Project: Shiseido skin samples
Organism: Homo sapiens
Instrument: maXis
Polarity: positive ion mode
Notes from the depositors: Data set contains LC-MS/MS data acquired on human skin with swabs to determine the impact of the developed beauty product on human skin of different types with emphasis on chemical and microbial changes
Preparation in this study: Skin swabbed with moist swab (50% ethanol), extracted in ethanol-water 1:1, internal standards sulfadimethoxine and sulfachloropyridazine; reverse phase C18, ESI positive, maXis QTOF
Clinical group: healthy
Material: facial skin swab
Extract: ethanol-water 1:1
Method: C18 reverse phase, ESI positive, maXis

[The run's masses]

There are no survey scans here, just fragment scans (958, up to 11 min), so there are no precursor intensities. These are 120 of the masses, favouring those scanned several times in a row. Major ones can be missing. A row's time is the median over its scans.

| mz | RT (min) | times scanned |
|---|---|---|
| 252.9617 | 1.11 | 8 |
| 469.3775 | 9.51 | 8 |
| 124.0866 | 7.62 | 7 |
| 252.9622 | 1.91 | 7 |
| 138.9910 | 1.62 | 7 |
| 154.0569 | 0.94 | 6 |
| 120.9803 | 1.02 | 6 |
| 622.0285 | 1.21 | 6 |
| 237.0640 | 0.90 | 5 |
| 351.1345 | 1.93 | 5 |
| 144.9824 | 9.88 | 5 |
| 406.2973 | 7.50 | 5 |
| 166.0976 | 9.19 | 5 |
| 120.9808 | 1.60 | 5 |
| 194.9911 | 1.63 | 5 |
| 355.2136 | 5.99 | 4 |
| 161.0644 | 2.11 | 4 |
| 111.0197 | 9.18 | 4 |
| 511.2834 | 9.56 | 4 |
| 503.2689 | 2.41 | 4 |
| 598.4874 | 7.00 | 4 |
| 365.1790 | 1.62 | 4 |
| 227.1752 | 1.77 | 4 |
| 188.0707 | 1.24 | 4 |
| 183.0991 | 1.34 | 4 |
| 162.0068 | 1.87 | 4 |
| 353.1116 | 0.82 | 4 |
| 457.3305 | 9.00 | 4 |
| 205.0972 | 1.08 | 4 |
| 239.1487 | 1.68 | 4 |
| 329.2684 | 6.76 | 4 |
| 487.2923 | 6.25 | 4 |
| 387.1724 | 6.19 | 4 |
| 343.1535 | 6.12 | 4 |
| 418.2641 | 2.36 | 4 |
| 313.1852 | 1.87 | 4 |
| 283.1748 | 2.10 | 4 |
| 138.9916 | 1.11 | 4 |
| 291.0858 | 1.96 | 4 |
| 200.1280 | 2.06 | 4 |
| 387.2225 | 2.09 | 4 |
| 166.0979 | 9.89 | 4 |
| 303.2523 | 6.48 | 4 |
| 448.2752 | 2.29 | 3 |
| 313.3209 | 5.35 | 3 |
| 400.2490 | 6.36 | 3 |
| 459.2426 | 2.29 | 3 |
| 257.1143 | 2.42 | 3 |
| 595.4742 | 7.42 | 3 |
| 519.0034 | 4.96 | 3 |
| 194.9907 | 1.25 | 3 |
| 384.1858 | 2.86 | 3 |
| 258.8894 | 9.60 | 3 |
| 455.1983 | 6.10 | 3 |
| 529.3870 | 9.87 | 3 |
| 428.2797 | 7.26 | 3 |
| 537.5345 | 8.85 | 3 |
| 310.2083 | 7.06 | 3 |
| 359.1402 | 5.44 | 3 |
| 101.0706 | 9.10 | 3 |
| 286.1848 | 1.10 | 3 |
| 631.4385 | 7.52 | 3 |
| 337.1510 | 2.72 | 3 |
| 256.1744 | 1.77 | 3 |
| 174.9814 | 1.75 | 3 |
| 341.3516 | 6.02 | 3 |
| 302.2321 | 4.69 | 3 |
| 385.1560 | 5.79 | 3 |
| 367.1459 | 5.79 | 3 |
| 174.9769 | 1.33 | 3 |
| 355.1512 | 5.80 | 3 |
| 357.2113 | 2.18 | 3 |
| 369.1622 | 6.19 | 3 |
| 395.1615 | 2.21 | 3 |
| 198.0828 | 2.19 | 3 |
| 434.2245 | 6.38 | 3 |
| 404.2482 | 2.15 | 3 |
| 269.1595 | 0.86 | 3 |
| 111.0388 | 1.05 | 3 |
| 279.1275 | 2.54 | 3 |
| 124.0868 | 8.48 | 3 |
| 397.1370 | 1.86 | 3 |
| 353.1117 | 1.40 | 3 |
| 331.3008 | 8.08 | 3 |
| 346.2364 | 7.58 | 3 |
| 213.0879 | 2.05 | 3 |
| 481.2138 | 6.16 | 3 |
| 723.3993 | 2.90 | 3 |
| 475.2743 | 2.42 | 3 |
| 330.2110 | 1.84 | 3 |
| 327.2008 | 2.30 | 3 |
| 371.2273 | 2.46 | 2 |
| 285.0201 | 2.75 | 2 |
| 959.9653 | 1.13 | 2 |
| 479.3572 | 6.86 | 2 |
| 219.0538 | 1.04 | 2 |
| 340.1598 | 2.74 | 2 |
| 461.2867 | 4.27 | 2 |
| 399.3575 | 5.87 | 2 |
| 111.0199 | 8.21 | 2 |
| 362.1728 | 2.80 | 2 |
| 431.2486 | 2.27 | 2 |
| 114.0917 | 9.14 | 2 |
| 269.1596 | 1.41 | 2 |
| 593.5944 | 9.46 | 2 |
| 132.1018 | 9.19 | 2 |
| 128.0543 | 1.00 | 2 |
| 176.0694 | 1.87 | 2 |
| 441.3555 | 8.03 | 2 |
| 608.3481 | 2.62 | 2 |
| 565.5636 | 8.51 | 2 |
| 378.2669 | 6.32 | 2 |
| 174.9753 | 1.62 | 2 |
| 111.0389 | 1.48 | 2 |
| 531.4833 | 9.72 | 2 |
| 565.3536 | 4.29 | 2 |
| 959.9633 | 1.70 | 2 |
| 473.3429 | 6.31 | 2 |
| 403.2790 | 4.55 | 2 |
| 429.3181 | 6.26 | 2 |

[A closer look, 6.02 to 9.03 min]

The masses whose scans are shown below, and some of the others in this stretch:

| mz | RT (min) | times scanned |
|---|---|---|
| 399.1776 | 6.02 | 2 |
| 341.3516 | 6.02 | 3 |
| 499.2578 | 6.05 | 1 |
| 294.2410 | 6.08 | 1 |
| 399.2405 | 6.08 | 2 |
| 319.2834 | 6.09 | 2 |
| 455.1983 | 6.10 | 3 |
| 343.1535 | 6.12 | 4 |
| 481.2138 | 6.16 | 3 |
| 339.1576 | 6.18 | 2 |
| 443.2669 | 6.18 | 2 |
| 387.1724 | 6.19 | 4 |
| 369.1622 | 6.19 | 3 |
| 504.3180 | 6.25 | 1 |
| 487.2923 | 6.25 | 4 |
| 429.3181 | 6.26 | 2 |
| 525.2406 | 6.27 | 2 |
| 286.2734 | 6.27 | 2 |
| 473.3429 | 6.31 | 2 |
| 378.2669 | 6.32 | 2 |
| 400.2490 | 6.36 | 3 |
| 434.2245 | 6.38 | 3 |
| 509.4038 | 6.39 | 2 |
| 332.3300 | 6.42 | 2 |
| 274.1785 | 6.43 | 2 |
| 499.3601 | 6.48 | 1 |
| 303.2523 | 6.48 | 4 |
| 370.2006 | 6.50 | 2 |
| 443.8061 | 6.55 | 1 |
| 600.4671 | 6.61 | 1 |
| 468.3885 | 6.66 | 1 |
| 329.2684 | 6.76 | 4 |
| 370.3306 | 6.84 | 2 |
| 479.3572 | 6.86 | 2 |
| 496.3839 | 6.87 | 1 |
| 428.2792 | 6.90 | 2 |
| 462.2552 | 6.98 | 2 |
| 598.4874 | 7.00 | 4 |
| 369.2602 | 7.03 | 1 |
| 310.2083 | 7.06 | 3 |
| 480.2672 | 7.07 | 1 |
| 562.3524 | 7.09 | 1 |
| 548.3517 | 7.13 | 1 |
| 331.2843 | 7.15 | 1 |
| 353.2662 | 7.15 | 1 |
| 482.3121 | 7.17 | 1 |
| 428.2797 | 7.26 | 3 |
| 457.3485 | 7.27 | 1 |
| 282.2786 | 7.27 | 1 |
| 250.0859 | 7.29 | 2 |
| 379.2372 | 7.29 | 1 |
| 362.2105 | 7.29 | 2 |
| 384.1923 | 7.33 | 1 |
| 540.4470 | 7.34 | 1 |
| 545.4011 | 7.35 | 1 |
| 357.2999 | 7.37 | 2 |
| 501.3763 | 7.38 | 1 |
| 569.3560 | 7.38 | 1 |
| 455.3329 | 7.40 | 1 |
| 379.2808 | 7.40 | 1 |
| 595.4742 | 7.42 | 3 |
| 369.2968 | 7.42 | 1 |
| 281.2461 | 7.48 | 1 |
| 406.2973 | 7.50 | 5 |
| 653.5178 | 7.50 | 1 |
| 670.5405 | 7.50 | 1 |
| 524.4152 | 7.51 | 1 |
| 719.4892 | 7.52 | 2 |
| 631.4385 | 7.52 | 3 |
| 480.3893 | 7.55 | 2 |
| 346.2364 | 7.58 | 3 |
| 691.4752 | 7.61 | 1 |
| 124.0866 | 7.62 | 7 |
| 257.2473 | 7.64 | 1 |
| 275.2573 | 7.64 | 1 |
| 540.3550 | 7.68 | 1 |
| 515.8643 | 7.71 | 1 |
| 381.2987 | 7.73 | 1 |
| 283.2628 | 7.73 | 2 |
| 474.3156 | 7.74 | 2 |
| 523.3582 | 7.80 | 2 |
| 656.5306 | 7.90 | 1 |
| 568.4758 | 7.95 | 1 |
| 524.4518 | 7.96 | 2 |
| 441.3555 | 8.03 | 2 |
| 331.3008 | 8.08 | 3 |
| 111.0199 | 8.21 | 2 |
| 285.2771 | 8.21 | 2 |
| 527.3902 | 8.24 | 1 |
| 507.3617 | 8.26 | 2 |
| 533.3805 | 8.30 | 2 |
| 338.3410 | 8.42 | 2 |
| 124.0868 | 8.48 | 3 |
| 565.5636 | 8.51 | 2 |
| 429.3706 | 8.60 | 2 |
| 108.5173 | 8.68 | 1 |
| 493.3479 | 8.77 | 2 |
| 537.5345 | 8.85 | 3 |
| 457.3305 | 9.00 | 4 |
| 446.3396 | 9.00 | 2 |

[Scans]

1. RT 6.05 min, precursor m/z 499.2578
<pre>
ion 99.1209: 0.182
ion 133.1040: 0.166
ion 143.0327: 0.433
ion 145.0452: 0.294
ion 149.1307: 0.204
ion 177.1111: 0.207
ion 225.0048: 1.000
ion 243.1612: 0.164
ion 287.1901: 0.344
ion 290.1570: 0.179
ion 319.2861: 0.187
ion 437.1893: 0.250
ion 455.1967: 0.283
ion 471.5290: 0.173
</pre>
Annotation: Best ion formula, uncertain: C22H43O10S+.

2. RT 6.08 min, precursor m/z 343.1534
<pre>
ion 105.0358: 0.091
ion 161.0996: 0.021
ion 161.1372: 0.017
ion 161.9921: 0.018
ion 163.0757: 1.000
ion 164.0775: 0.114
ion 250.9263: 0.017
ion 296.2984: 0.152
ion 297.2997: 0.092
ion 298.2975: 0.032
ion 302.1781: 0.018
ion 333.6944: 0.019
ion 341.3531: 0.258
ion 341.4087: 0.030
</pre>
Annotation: Di(propylene glycol) dibenzoate, CC(COCC(C)OC(=O)c1ccccc1)OC(=O)c1ccccc1 or a close isomer (C20H22O5, [M+H]+). Likely class: Benzene and substituted derivatives.
Assigned peaks:
  163.0757 = C10H11O2+
Possible structures for C20H22O5 [M+H]+ (probability):
  Di(propylene glycol) dibenzoate, CC(COCC(C)OC(=O)c1ccccc1)OC(=O)c1ccccc1, p=0.44
  2-(2-benzoyloxypropoxy)propyl benzoate, CC(COC(=O)c1ccccc1)OCC(C)OC(=O)c1ccccc1, p=0.17
  2-(1-benzoyloxypropan-2-yloxy)propyl benzoate, CC(COC(=O)c1ccccc1)OC(C)COC(=O)c1ccccc1, p=0.10
  3-(3-benzoyloxypropoxy)propyl benzoate, O=C(OCCCOCCCOC(=O)c1ccccc1)c1ccccc1, p=0.07
  something else, p=0.22

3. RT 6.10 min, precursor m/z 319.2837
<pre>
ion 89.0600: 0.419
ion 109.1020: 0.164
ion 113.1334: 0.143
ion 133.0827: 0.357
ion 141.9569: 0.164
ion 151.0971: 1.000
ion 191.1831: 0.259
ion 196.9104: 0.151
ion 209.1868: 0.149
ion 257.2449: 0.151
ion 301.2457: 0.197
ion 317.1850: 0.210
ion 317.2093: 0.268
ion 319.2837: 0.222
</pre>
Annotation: Likely formula C18H38O4 ([M+H]+, ion C18H39O4+). Likely class: Organooxygen compounds.
Assigned peaks:
  319.2837 = precursor
  257.2449 = C16H33O2+
  151.0971 = C6H15O4+
  113.1334 = C8H17+
  109.1020 = C8H13+
Possible structures for C18H38O4 [M+H]+ (probability):
  Triethylene Glycol Monododecyl Ether, CCCCCCCCCCCCOCCOCCOCCO, p=0.25
  something else, p=0.75

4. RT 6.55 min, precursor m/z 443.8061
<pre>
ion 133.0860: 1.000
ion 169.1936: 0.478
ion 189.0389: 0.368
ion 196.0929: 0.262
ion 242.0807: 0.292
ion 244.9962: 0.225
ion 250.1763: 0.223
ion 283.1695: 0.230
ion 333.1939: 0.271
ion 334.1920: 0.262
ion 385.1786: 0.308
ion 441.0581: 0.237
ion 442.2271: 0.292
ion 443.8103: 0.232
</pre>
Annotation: Fragments with one fitting formula: 169.1936 C12H25+.

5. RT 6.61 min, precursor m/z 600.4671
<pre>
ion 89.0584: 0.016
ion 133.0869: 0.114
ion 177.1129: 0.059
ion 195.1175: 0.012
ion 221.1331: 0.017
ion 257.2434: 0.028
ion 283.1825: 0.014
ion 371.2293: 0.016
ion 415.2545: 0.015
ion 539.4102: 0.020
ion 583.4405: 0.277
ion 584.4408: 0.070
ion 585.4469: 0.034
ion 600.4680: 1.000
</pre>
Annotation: The ion is C30H66NO10+. Likely class: Organooxygen compounds.
Assigned peaks:
  600.4680 = precursor
  584.4408 = C29H62NO10+
  583.4405 = C30H63O10+
  539.4102 = C28H59O9+
  415.2545 = C18H39O10+
  371.2293 = C16H35O9+
  221.1331 = C17H17+
  195.1175 = C15H15+
  177.1129 = C8H17O4+
  133.0869 = C6H13O3+
  89.0584 = C4H9O2+

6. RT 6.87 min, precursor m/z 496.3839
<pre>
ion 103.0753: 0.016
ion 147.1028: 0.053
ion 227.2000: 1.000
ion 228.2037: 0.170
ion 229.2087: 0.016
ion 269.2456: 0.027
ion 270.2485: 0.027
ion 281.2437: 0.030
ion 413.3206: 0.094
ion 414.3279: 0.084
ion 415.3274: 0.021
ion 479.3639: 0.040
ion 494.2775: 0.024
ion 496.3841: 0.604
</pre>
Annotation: Likely CCCCCCCCCCCC(=O)OCCOCCOCCOCCOCCOCCOC or a close isomer (C25H50O8, [M+NH4]+).
Assigned peaks:
  496.3841 = precursor
  227.2000 = C14H27O2+
  147.1028 = C7H15O3+

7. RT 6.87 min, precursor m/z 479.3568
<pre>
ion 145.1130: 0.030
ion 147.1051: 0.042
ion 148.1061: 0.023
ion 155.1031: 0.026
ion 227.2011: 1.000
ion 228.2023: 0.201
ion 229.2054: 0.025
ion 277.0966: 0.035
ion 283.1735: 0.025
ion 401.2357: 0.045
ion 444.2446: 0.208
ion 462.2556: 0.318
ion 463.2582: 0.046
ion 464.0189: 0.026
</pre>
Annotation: Elutes with scan 6, and the two masses fit one molecule, C25H50O8, as [M+NH4]+ there and [M+H]+ here. So this ion is probably C25H51O8+.
Assigned peaks:
  227.2011 = C14H27O2+

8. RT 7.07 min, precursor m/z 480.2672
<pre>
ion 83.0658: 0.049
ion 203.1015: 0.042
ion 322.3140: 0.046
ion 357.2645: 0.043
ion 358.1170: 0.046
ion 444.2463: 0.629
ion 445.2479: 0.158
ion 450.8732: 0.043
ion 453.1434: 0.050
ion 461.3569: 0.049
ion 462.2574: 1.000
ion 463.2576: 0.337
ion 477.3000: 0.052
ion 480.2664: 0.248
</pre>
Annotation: Mass differences fit H2O to 462.2574, 2 H2O to 444.2463. Candidate ion formulas, none certain: C22H44NO6P2+ 0.14.

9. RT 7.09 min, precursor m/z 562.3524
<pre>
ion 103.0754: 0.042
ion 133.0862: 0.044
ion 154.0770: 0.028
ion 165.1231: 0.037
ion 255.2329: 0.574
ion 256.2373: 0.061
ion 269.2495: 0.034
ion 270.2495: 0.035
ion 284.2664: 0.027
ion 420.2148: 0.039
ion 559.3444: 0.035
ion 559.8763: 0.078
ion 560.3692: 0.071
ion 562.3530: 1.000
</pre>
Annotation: Candidate ion formulas, none certain: C28H53NO8P+ 0.08.

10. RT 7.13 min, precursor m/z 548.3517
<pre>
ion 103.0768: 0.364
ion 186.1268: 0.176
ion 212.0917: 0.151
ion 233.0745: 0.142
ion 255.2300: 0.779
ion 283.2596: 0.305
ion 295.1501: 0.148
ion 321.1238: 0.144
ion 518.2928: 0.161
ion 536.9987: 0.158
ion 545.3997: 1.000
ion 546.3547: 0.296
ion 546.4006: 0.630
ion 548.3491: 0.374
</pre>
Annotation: Unassigned.

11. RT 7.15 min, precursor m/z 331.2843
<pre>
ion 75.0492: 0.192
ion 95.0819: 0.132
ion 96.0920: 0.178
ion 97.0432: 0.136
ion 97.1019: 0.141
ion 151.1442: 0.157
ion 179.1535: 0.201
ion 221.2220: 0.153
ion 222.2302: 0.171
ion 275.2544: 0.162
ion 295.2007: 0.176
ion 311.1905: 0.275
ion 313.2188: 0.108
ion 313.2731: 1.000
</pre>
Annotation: The ion is C19H39O4+.

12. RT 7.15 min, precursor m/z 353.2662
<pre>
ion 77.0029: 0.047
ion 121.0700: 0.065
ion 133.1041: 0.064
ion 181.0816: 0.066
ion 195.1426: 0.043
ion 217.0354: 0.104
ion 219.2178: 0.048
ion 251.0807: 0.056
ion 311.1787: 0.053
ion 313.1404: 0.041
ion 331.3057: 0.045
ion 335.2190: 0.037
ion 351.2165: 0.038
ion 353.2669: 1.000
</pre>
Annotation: The ion is C19H38NaO4+. This ion alone may not settle the call.

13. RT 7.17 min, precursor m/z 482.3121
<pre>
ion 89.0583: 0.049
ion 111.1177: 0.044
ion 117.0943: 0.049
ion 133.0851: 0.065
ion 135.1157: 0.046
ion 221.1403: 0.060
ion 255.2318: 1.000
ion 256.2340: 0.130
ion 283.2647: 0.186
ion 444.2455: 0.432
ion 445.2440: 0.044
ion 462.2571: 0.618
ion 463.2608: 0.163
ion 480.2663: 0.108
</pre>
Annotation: Best ion formula, uncertain: C26H44NO7+. Some main peaks are unassigned, so the spectrum may be mixed.

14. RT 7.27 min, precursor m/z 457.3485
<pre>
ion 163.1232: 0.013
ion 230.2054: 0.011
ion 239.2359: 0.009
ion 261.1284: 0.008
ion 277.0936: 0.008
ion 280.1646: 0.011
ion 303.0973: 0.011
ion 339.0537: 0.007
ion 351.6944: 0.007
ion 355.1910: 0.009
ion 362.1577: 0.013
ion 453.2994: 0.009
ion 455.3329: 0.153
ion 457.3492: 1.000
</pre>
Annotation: Best ion formula, uncertain: C26H49O6+. This scan alone may not settle the call.

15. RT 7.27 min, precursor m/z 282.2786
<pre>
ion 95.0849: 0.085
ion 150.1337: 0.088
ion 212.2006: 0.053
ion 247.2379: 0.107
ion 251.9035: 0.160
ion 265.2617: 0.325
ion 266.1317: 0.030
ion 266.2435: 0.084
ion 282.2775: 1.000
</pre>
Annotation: The ion is C18H36NO+. This scan alone may not settle the call.

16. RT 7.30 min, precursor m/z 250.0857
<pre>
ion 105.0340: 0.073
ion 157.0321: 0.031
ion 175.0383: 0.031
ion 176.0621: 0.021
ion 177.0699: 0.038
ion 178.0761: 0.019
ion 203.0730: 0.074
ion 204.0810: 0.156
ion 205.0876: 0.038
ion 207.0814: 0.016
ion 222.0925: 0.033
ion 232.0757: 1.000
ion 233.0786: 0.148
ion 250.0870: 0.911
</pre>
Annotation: Tentatively 2-Cyano-3,3-diphenylacrylic acid, N#CC(C(=O)O)=C(c1ccccc1)c1ccccc1 (C16H11NO2, [M+H]+).
Assigned peaks:
  250.0870 = precursor
  232.0757 = C16H10NO+
  204.0810 = C15H10N+
  105.0340 = C7H5O+
Possible structures for C16H11NO2 [M+H]+ (probability):
  2-Cyano-3,3-diphenylacrylic acid, N#CC(C(=O)O)=C(c1ccccc1)c1ccccc1, p=0.66
  something else, p=0.34

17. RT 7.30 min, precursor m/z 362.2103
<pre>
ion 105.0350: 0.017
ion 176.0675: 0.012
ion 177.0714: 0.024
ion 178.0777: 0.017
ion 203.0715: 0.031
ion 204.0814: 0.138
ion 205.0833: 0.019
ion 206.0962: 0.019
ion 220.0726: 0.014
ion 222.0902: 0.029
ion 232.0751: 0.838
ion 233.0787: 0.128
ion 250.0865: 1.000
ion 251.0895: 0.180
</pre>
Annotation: Putatively Octocrylene (C24H27NO2, [M+H]+): CCCCC(CC)COC(=O)C(C#N)=C(c1ccccc1)c1ccccc1 Isomers are not excluded. Belongs to Benzenoids > Benzene and substituted derivatives.
Assigned peaks:
  250.0865 = C16H12NO2+
  232.0751 = C16H10NO+
  222.0902 = C15H12NO+
  206.0962 = C15H12N+
  204.0814 = C15H10N+
  177.0714 = C14H9+

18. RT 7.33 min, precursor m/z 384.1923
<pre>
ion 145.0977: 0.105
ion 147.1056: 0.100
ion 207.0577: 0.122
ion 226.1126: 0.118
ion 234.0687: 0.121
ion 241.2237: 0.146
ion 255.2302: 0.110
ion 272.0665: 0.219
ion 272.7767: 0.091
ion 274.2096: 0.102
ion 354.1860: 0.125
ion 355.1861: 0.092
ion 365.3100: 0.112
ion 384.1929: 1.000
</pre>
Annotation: Appears at about the same time as scan 17, and the two masses fit one molecule, C24H27NO2, as [M+H]+ there and [M+Na]+ here. The ion is then C24H27NNaO2+.

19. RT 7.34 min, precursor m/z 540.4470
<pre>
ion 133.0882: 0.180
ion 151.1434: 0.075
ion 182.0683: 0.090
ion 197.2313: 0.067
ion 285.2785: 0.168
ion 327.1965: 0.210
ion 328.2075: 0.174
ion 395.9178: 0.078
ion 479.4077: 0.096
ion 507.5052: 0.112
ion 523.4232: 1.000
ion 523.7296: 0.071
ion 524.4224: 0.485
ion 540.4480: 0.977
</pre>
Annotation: Best ion formula, uncertain: C28H62NO8+. Likely class: Organooxygen compounds. This scan alone may not settle the call.
Assigned peaks:
  540.4480 = precursor
  524.4224 = C27H58NO8+
  523.4232 = C28H59O8+
  285.2785 = C18H37O2+

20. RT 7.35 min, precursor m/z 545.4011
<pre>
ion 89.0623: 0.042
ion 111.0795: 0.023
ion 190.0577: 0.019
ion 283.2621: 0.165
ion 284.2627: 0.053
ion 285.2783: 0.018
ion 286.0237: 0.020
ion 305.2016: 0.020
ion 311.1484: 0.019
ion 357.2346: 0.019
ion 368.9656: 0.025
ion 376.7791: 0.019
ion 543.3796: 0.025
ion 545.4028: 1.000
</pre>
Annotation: Best ion formula, uncertain: C28H58NaO8+. This ion alone may not settle the call.

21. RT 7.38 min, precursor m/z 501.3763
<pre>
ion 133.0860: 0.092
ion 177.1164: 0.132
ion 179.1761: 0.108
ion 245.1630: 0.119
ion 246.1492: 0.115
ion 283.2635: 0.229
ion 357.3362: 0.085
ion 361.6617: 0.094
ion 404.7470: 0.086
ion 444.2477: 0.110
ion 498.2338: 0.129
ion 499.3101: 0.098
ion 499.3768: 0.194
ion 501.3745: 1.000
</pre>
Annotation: Best ion formula, uncertain: C26H54NaO7+. This ion alone may not settle the call.

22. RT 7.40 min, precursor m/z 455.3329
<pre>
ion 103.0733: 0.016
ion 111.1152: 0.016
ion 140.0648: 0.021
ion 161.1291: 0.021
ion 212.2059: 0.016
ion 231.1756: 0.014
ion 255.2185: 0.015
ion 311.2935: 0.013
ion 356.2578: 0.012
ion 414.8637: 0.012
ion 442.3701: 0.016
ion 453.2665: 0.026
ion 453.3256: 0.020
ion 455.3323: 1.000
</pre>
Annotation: Best ion formula, uncertain: C24H48NaO6+. This ion alone may not settle the call.

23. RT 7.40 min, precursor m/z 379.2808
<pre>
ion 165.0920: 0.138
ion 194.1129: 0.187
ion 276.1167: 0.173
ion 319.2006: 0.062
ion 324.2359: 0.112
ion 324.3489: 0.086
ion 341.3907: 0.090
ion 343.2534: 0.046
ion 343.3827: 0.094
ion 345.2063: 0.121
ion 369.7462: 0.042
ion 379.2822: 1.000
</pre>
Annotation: Best ion formula, uncertain: C21H40NaO4+. This ion alone may not settle the call.

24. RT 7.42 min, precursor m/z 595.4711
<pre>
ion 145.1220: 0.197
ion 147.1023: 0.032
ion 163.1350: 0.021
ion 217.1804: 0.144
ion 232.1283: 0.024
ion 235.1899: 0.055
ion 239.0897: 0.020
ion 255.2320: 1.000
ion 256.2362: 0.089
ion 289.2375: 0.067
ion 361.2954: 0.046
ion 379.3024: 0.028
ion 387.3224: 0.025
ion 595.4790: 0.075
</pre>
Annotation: Best ion formula, uncertain: C32H67O9+.
Assigned peaks:
  595.4790 = precursor
  361.2954 = C20H41O5+
  289.2375 = C16H33O4+
  255.2320 = C16H31O2+
  235.1899 = C12H27O4+
  217.1804 = C12H25O3+
  145.1220 = C8H17O2+
Possible structures for C32H66O9 [M+H]+ (probability):
  OCCCCOCCCCOCCCCOCCCCOCCCCOCCCCOCCCCOCCCCO, p=0.53
  something else, p=0.47

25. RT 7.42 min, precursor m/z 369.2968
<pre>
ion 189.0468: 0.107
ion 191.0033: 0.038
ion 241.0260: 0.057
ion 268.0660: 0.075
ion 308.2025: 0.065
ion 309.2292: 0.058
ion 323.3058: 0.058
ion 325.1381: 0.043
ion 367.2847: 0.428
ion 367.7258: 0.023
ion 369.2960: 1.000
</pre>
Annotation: Best ion formula, uncertain: C22H41O4+. This scan alone may not settle the call.

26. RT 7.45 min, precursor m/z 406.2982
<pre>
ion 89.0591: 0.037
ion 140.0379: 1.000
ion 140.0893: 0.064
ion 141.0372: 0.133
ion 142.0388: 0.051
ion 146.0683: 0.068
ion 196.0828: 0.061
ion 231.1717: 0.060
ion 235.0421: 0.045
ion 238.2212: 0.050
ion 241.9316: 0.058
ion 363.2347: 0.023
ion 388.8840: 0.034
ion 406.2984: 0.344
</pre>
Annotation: Likely formula C21H43NO4S ([M+H]+, ion C21H44NO4S+). This scan alone may not settle the call.
Assigned peaks:
  406.2984 = precursor
  141.0372 = C7H9OS+
  140.0379 = C3H10NO3S+

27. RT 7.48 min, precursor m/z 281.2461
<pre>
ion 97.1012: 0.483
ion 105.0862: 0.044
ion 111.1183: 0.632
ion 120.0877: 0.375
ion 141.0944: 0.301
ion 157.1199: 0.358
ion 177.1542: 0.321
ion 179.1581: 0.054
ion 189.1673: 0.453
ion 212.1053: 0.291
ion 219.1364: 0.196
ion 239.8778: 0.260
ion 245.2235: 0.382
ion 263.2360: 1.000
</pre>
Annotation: Tentatively the lipid FA 18:2 (C18H32O2, [M+H]+).

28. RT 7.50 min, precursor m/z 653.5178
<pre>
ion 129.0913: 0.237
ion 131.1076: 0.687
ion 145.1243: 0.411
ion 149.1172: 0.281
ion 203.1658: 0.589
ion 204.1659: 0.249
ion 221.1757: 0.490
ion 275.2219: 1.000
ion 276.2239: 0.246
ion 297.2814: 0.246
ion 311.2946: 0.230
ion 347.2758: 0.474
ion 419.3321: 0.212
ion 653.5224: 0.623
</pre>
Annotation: Best ion formula, uncertain: C35H73O10+.
Assigned peaks:
  653.5224 = precursor
  311.2946 = C20H39O2+
  297.2814 = C19H37O2+
  275.2219 = C15H31O4+
  221.1757 = C11H25O4+
  203.1658 = C11H23O3+
  149.1172 = C7H17O3+
  145.1243 = C8H17O2+
  131.1076 = C7H15O2+
  129.0913 = C7H13O2+

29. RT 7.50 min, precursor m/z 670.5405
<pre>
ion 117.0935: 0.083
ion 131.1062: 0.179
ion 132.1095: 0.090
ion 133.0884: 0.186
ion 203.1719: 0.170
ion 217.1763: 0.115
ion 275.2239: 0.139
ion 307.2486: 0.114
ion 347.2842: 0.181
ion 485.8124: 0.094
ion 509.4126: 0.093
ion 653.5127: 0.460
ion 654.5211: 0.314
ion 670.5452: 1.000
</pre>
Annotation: Mass differences fit NH3 to 653.5127.

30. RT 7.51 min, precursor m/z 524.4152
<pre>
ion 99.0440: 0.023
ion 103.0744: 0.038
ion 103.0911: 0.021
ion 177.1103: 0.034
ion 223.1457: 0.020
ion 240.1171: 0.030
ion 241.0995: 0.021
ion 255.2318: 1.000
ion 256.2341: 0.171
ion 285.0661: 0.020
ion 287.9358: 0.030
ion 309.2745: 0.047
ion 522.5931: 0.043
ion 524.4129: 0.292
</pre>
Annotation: Likely formula C27H54O8 ([M+NH4]+, ion C27H58NO8+). Likely class: Fatty Acyls.
Assigned peaks:
  524.4129 = precursor
  255.2318 = C16H31O2+
Possible structures for C27H54O8 [M+NH4]+ (probability):
  CCCCCCCCCCCCCC(=O)OCCOCCOCCOCCOCCOCCOC (in silico), p=0.23
  something else, p=0.77

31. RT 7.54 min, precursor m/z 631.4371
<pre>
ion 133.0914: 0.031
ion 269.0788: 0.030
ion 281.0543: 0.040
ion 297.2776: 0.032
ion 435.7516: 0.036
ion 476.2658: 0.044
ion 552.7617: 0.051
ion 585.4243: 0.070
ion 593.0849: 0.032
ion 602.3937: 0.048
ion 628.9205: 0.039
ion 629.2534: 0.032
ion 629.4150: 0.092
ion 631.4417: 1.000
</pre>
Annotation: Best ion formula, uncertain: C32H64NaO10+. This ion alone may not settle the call.

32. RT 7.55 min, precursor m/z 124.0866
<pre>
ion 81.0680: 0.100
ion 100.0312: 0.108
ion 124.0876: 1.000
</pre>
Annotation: The ion is C6H10N3+. This scan alone may not settle the call.

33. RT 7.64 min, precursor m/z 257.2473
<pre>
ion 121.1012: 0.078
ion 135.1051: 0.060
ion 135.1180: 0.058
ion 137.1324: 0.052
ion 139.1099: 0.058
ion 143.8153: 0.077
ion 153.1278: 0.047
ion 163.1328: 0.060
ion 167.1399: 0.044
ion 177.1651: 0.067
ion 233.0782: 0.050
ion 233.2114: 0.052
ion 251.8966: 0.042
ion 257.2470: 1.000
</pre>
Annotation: Best ion formula, uncertain: C16H33O2+.

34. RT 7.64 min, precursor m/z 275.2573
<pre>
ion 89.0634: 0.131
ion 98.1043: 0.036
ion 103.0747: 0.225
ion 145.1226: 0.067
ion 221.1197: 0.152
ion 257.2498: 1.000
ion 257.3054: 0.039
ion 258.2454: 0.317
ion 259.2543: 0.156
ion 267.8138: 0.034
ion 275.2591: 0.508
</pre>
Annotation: Likely formula C16H34O3 ([M+H]+, ion C16H35O3+).
Assigned peaks:
  275.2591 = precursor
  257.2498 = C16H33O2+
  145.1226 = C8H17O2+
  103.0747 = C5H11O2+

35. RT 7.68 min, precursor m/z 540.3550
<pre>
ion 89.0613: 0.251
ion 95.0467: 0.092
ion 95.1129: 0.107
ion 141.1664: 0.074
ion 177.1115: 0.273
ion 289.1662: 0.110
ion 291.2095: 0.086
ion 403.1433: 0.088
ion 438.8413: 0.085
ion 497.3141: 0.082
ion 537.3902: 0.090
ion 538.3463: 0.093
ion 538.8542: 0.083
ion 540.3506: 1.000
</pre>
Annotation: Fragments with one fitting formula: 89.0613 C4H9O2+.

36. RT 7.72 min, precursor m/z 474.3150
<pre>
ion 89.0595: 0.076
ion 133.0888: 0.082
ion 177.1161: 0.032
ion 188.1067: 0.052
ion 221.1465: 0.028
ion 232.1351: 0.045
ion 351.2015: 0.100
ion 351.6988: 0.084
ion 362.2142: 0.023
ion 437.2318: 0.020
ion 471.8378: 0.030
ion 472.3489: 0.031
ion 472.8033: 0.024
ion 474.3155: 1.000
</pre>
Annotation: Fragments with one fitting formula: 89.0595 C4H9O2+.

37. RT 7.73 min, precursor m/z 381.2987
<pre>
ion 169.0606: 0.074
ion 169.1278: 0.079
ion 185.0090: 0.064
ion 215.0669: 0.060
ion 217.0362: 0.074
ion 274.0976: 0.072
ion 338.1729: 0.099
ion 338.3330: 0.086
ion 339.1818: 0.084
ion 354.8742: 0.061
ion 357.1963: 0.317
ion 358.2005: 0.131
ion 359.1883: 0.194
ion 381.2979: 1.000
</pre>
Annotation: Best ion formula, uncertain: C21H42NaO4+. This ion alone may not settle the call.

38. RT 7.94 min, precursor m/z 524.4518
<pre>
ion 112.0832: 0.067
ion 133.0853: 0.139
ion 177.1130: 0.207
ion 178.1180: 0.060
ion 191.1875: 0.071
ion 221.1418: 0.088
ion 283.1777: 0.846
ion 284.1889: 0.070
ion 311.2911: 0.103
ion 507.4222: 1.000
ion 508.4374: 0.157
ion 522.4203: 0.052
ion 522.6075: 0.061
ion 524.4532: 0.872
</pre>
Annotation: Likely formula C28H58O7 ([M+NH4]+, ion C28H62NO7+).
Assigned peaks:
  524.4532 = precursor
  507.4222 = C28H59O7+
Possible structures for C28H58O7 [M+NH4]+ (probability):
  CCCCCCCCCCCCCCCCOCCOCCOCCOCCOCCOCCO, p=0.52
  something else, p=0.48

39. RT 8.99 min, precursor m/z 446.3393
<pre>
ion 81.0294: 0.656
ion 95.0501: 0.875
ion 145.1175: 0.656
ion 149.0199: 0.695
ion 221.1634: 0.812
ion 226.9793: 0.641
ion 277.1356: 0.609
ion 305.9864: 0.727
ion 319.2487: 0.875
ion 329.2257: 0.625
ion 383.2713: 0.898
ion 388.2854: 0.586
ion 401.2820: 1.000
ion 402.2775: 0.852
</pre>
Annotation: Mass differences fit C2H7N to 401.2820. Candidate ion formulas, none certain: C26H44N3O3+ 0.11.

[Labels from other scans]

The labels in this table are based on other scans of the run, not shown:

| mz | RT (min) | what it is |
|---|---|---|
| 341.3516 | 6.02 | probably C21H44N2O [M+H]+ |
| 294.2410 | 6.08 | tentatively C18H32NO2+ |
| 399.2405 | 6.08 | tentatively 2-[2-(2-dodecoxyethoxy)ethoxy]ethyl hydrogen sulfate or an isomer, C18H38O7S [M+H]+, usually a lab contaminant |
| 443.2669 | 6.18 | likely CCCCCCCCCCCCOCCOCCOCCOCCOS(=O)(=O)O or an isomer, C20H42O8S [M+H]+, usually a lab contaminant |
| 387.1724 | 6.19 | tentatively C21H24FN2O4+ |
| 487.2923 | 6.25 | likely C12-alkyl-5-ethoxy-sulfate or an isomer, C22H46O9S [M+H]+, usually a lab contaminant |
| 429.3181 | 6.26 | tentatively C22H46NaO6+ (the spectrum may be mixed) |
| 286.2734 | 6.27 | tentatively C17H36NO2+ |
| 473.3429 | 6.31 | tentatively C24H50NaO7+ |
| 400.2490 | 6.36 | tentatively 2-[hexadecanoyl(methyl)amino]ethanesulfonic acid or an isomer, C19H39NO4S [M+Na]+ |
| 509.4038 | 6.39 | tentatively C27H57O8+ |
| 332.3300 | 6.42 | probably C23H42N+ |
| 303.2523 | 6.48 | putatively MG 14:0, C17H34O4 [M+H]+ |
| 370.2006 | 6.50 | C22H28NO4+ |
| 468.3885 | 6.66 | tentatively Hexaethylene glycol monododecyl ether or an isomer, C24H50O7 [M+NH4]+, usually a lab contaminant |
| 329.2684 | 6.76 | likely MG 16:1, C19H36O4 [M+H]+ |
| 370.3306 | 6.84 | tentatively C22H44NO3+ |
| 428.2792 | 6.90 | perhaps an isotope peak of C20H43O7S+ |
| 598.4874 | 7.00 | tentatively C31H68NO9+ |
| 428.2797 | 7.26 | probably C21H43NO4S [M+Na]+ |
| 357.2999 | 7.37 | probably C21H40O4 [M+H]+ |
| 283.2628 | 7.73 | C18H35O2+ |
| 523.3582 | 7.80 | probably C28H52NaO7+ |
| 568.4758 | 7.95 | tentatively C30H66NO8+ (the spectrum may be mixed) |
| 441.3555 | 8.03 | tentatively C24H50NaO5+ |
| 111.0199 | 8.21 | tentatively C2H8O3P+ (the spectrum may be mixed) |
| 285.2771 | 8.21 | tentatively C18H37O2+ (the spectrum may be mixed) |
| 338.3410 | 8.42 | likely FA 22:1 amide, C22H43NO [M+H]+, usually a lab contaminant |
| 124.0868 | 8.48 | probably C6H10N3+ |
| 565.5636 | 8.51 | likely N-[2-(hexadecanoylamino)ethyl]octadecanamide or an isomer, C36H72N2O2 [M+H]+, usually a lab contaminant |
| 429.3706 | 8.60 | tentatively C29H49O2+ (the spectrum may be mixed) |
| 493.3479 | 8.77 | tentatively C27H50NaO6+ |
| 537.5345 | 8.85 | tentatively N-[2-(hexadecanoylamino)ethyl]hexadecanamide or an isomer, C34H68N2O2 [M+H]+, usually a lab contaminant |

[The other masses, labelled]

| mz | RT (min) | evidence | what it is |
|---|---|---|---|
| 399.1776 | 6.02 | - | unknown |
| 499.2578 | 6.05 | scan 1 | tentatively C22H43O10S+ |
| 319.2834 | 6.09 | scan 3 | probably C18H38O4 [M+H]+ |
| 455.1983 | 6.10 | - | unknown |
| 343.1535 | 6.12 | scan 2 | Di(propylene glycol) dibenzoate or an isomer, C20H22O5 [M+H]+, usually a lab contaminant |
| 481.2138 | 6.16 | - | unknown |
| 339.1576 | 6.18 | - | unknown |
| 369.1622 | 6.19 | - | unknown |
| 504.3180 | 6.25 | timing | probably [M+NH4]+ of the molecule that gives 487.2923 (likely C12-alkyl-5-ethoxy-sulfate or an isomer), usually a lab contaminant |
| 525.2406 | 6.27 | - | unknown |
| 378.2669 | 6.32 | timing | probably [M+H]+ of the molecule that gives 400.2490 (C19H39NO4S) |
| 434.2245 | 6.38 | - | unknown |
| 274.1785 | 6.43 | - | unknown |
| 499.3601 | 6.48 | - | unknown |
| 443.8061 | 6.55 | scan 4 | unknown |
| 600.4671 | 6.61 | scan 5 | C30H66NO10+ |
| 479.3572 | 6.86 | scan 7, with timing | probably [M+H]+ of the molecule that gives 496.3839 (likely CCCCCCCCCCCC(=O)OCCOCCOCCOCCOCCOCCOC or an isomer), usually a lab contaminant |
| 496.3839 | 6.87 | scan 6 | likely CCCCCCCCCCCC(=O)OCCOCCOCCOCCOCCOCCOC or an isomer, C25H50O8 [M+NH4]+, usually a lab contaminant |
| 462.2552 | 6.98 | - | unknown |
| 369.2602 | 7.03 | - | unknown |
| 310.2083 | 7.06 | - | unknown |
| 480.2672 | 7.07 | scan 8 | unknown |
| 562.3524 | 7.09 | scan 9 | unknown |
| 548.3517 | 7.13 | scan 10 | unknown |
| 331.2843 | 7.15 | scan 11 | probably C19H39O4+ |
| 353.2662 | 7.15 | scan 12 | probably C19H38NaO4+ |
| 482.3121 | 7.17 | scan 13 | tentatively C26H44NO7+ (the spectrum may be mixed) |
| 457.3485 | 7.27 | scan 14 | tentatively C26H49O6+ |
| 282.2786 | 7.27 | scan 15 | probably C18H36NO+ |
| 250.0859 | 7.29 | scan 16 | tentatively 2-Cyano-3,3-diphenylacrylic acid, C16H11NO2 [M+H]+ |
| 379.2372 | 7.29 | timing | probably [M+NH4]+ of the molecule that gives 362.2105 (putatively Octocrylene), usually a lab contaminant |
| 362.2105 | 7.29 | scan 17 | putatively Octocrylene, C24H27NO2 [M+H]+, usually a lab contaminant |
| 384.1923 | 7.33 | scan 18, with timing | probably [M+Na]+ of the molecule that gives 362.2105 (putatively Octocrylene), usually a lab contaminant |
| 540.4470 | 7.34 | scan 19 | tentatively C28H62NO8+ |
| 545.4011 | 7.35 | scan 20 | tentatively C28H58NaO8+ |
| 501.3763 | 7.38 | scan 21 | tentatively C26H54NaO7+ |
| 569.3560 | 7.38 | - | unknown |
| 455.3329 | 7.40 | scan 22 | tentatively C24H48NaO6+ |
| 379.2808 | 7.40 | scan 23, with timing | probably [M+Na]+ of the molecule that gives 357.2999 (C21H40O4) |
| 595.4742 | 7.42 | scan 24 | tentatively C32H67O9+ |
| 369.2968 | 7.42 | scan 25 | tentatively C22H41O4+ |
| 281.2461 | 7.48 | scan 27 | tentatively FA 18:2, C18H32O2 [M+H]+ |
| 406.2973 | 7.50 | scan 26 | probably C21H43NO4S [M+H]+ |
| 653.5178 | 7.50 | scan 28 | tentatively C35H73O10+ |
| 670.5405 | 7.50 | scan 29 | unknown |
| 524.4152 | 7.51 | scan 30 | probably C27H54O8 [M+NH4]+ |
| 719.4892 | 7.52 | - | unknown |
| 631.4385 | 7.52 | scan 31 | tentatively C32H64NaO10+ |
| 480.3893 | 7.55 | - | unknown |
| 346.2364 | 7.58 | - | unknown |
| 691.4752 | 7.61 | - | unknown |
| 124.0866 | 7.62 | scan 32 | probably C6H10N3+ |
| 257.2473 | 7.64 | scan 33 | tentatively C16H33O2+ |
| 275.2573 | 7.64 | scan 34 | probably C16H34O3 [M+H]+ |
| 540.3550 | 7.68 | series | likely a PEG-type polymer or detergent, one of a series with steps of C2H4O |
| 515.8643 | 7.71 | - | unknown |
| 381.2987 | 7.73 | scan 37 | tentatively C21H42NaO4+ |
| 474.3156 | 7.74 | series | likely a PEG-type polymer or detergent, one of a series with steps of C2H4O |
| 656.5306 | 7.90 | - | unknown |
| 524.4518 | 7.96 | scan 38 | probably C28H58O7 [M+NH4]+ |
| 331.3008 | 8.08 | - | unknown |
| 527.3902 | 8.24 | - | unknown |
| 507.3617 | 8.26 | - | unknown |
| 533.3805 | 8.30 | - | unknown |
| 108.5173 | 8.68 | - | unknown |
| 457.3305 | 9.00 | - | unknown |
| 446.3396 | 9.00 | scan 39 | unknown |

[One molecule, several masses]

- At 6.25 min, 2 masses probably come from one molecule, likely C12-alkyl-5-ethoxy-sulfate or an isomer (C22H46O9S), usually a lab contaminant: 487.2923 [M+H]+ and 504.3180 [M+NH4]+.
- At 6.36 min, 2 masses probably come from one molecule, tentatively 2-[hexadecanoyl(methyl)amino]ethanesulfonic acid or an isomer (C19H39NO4S): 400.2490 [M+Na]+ and 378.2669 [M+H]+.
- At 6.87 min, 2 masses probably come from one molecule, likely CCCCCCCCCCCC(=O)OCCOCCOCCOCCOCCOCCOC or an isomer (C25H50O8), usually a lab contaminant: 496.3839 [M+NH4]+ and 479.3572 [M+H]+.
- At 7.29 min, 3 masses probably come from one molecule, putatively Octocrylene (C24H27NO2), usually a lab contaminant: 362.2105 [M+H]+, 384.1923 [M+Na]+ and 379.2372 [M+NH4]+.
- At 7.37 min, 2 masses probably come from one molecule, C21H40O4: 357.2999 [M+H]+ and 379.2808 [M+Na]+.